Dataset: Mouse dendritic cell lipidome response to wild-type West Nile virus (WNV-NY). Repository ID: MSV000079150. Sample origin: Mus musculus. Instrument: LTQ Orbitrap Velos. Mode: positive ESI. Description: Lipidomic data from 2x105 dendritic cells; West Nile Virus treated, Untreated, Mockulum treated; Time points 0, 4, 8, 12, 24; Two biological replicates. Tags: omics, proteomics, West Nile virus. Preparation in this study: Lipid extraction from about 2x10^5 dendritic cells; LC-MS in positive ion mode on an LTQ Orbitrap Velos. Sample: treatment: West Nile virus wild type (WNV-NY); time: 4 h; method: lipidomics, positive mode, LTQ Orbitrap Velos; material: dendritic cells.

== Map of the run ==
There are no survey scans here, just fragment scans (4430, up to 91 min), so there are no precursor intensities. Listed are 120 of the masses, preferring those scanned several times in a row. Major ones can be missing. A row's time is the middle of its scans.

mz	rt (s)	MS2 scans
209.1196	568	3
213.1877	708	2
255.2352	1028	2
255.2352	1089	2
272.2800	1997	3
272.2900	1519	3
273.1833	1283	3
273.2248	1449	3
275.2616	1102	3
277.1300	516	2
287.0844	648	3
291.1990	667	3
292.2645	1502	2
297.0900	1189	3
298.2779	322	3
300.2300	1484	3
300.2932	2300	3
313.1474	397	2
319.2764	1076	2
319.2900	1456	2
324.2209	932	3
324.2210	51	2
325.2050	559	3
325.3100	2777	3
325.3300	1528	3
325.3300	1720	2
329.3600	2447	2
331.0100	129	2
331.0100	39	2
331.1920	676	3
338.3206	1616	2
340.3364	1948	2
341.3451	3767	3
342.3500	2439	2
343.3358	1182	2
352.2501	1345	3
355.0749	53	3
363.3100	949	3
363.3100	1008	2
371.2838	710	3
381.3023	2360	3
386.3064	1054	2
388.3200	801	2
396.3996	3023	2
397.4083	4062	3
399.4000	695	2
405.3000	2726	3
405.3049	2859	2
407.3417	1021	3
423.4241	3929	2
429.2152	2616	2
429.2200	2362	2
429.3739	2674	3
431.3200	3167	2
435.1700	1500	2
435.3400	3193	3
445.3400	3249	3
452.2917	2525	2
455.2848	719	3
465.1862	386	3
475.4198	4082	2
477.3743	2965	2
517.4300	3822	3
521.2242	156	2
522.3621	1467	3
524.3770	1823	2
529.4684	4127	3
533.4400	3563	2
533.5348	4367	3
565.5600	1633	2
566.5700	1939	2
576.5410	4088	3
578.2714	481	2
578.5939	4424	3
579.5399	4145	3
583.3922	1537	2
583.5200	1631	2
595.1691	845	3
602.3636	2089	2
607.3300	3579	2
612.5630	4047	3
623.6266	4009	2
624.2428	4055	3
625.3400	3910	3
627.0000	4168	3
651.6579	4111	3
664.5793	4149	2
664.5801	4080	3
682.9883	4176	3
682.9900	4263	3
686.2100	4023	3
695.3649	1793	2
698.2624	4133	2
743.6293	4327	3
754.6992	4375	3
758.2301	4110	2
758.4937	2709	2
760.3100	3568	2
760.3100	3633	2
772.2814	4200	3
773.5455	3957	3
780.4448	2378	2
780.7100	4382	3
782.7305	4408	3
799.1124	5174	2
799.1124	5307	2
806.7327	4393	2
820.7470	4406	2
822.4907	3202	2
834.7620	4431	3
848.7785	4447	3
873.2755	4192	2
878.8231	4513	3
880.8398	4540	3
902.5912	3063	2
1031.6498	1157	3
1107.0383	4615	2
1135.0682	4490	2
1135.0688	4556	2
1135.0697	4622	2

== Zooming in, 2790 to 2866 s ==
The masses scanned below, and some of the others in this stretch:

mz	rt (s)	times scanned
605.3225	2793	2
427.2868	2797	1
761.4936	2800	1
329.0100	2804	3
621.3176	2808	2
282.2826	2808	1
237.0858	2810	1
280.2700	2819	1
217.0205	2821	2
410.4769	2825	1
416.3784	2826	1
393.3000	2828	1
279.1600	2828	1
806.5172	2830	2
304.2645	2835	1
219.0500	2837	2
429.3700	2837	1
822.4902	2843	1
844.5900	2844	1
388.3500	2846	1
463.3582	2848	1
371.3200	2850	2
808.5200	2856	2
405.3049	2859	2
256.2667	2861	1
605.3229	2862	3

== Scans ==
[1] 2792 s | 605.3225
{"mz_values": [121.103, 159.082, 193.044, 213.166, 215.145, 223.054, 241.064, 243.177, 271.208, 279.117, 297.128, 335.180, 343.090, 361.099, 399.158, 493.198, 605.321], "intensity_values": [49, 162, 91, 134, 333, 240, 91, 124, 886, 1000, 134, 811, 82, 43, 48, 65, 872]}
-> [M+H]+ of C33H50O6P2; probably Bis (2,4-di-tert-butylphenyl) pentaerythritol diphosphite, CC(C)(C)c1ccc(OP2OCC3(CO2)COP(Oc2ccc(C(C)(C)C)cc2C(C)(C)C)OC3)c(C(C)(C)C)c1 or a near isomer. Estimated probability 0.89. Class: Benzene and substituted derivatives.
Assigned peaks:
605.321 C33H51O6P2+ precursor
361.099 C15H23O6P2+
343.090 C15H21O5P2+
335.180 C19H28O3P+
279.117 C15H20O3P+
271.208 C19H27O+
243.177 C17H23O+
223.054 C11H12O3P+
215.145 C15H19O+
213.166 C16H21+
159.082 C11H11O+
121.103 C9H13+
Chance of each structure for C33H50O6P2 [M+H]+:
Bis (2,4-di-tert-butylphenyl) pentaerythritol diphosphite, CC(C)(C)c1ccc(OP2OCC3(CO2)COP(Oc2ccc(C(C)(C)C)cc2C(C)(C)C)OC3)c(C(C)(C)C)c1 (41%)
not listed (59%)

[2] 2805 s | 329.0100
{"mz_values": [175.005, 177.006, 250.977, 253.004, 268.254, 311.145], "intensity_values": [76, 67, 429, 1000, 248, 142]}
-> Tentative formulas, best first: C11H9N2O8S+ 0.12.

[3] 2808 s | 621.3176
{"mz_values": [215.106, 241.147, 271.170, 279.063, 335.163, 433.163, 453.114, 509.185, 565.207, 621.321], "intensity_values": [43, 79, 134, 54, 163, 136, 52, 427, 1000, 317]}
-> Composition C33H51O7P2+; not identified further. A better scan would help confirm this. Some main peaks are unassigned, so the spectrum may be mixed.

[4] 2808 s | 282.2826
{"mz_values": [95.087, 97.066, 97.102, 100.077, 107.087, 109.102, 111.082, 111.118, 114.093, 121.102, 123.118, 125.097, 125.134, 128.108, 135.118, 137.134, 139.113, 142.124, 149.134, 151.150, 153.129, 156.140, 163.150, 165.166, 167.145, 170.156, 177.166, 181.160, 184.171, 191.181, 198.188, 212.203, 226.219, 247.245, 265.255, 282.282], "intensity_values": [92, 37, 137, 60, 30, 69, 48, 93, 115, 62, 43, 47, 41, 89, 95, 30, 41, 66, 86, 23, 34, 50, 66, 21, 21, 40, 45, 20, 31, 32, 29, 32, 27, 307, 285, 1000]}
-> A weak lead: FA 18:1 amide, C18H35NO, [M+H]+. Estimated probability 0.50.
Assigned peaks:
282.282 C18H36NO+ precursor
265.255 C18H33O+ (NH3 lost)
247.245 C18H31+ (H2O + NH3 lost)
226.219 C14H28NO+ (C4H8 lost)
212.203 C13H26NO+ (C5H10 lost)
198.188 C12H24NO+ (C6H12 lost)
184.171 C11H22NO+ (C7H14 lost)
181.160 C12H21O+
170.156 C10H20NO+
167.145 C11H19O+
165.166 C12H21+
156.140 C9H18NO+
153.129 C10H17O+
151.150 C11H19+
149.134 C11H17+
142.124 C8H16NO+
139.113 C9H15O+
137.134 C10H17+
135.118 C10H15+
128.108 C7H14NO+
125.134 C9H17+
125.097 C8H13O+
123.118 C9H15+
121.102 C9H13+
114.093 C6H12NO+
111.118 C8H15+
111.082 C7H11O+
109.102 C8H13+
107.087 C8H11+
100.077 C5H10NO+
97.102 C7H13+
97.066 C6H9O+
95.087 C7H11+

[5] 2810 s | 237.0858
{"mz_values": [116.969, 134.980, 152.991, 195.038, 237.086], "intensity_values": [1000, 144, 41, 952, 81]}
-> Reads as calcium adduct ion (CaC8H21O3S+). Estimated probability 0.93.

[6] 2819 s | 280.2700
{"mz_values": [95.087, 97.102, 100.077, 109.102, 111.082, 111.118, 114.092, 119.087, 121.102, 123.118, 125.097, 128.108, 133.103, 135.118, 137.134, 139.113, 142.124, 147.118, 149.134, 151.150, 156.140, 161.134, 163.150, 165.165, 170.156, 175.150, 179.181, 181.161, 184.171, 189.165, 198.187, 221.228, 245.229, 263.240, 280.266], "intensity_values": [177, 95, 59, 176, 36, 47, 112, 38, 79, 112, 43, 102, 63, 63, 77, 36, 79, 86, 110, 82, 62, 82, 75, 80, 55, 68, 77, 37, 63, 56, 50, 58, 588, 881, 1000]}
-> Unassigned.

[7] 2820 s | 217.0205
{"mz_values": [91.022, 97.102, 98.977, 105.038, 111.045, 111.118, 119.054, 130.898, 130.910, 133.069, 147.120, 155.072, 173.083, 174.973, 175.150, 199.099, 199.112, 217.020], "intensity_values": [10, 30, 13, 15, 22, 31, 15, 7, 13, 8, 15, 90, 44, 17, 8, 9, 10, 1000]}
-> Mass differences fit C3H6 to 174.973.

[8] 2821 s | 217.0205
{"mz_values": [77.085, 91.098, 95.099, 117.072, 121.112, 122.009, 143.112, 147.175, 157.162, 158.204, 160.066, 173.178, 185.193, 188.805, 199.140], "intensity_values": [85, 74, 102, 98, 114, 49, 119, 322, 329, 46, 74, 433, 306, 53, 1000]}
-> No annotation.

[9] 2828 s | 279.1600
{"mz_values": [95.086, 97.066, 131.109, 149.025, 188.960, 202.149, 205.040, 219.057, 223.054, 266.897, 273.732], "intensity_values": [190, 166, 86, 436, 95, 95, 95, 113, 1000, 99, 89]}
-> Tentative composition C16H23O4+. A better scan would help confirm this.

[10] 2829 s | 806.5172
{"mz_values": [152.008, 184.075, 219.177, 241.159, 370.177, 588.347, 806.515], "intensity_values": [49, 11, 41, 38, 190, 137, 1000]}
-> Tentatively CC(C)Cc1cc(Cn2c(=O)n(Cc3cc(CC(C)C)c(O)c(C(C)(C)C)c3)c(=O)n(Cc3cc(CC(C)C)c(O)c(C(C)(C)C)c3)c2=O)cc(C(C)(C)C)c1O or a related isomer (C48H69N3O6, [M+Na]+). Estimated probability 0.51. Class: Benzene and substituted derivatives.
Assigned peaks:
806.515 C48H69N3NaO6+ precursor
370.177 C18H25N3NaO4+
241.159 C15H22NaO+
219.177 C15H23O+
184.075 C10H11NNaO+
152.008 C3H3N3NaO3+

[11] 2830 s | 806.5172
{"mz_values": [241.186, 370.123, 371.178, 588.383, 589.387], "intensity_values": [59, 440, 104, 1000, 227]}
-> Likely formula C48H69N3O6 ([M+Na]+, ion C48H69N3NaO6+). Estimated probability 0.75. Class: Benzene and substituted derivatives. A better scan would help confirm this.

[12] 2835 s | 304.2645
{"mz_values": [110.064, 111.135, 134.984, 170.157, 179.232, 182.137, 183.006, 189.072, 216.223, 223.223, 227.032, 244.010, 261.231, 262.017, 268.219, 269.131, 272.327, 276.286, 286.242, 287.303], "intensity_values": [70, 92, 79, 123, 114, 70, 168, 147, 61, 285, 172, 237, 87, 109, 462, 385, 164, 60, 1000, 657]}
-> Composition C18H35NNaO+; not identified further. Another ion of the same compound would help confirm this. Some main peaks are unassigned, so the spectrum may be mixed.

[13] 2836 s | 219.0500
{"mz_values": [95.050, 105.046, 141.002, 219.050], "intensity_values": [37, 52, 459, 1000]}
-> [M+H]+ of C12H10O2S; probably Diphenylsulfone, O=S(=O)(c1ccccc1)c1ccccc1 or a near isomer. Estimated probability 0.87.
Assigned peaks:
219.050 C12H11O2S+ precursor
141.002 C6H5O2S+ (C6H6 lost)
95.050 C6H7O+
Chance of each structure for C12H10O2S [M+H]+:
Diphenylsulfone, O=S(=O)(c1ccccc1)c1ccccc1 (46%)
not listed (54%)

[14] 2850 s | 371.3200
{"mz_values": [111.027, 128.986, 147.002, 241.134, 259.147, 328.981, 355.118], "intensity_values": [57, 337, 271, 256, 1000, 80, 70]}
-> Composition C22H43O4+; not identified further. A better scan would help confirm this. Some main peaks are unassigned, so the spectrum may be mixed.

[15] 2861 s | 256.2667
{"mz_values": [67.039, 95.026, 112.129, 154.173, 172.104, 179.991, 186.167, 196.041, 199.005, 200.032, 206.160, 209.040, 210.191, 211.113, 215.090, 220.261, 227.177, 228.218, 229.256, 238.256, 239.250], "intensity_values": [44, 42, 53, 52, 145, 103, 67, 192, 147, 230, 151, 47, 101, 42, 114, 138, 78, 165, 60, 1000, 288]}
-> Mass differences fit H2O to 238.256. Tentative formulas, best first: C16H34NO+ 0.25.

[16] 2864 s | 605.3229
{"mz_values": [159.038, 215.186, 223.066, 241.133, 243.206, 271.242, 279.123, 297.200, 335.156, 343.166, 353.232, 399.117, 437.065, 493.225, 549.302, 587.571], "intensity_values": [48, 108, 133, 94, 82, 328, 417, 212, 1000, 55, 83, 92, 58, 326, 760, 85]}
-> Composition C33H51O6P2+; not identified further. A better scan would help confirm this.

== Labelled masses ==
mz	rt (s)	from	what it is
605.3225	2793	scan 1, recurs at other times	likely Bis (2,4-di-tert-butylphenyl) pentaerythritol diphosphite or an isomer, C33H50O6P2 [M+H]+, usually a lab contaminant (perhaps background, or a peak's tail)
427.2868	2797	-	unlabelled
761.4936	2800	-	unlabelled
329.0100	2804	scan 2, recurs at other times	unlabelled (perhaps background, or a peak's tail)
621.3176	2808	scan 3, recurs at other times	probably C33H51O7P2+ (the spectrum may be mixed) (perhaps background, or a peak's tail)
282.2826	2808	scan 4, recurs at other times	tentatively FA 18:1 amide, C18H35NO [M+H]+, usually a lab contaminant (perhaps background, or a peak's tail)
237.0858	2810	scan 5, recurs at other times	probably a calcium adduct ion (perhaps background, or a peak's tail)
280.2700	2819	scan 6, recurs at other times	unlabelled (perhaps background, or a peak's tail)
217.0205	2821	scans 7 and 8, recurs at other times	unlabelled (perhaps background, or a peak's tail)
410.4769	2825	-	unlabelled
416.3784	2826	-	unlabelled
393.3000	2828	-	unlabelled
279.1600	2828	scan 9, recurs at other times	tentatively C16H23O4+ (perhaps background, or a peak's tail)
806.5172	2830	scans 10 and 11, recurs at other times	tentatively CC(C)Cc1cc(Cn2c(=O)n(Cc3cc(CC(C)C)c(O)c(C(C)(C)C)c3)c(=O)n(Cc3cc(CC(C)C)c(O)c(C(C)(C)C)c3)c2=O)cc(C(C)(C)C)c1O or an isomer, C48H69N3O6 [M+Na]+, usually a lab contaminant (perhaps background, or a peak's tail)
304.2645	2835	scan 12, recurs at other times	probably C18H35NNaO+ (the spectrum may be mixed) (perhaps background, or a peak's tail)
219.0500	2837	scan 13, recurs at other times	likely Diphenylsulfone or an isomer, C12H10O2S [M+H]+, usually a lab contaminant (perhaps background, or a peak's tail)
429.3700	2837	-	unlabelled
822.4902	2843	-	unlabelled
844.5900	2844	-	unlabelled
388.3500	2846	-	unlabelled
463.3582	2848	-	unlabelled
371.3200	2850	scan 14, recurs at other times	probably C22H43O4+ (the spectrum may be mixed) (perhaps background, or a peak's tail)
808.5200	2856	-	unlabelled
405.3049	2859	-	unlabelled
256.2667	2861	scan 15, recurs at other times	unlabelled (perhaps background, or a peak's tail)
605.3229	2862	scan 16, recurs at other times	probably C33H51O6P2+ (perhaps background, or a peak's tail)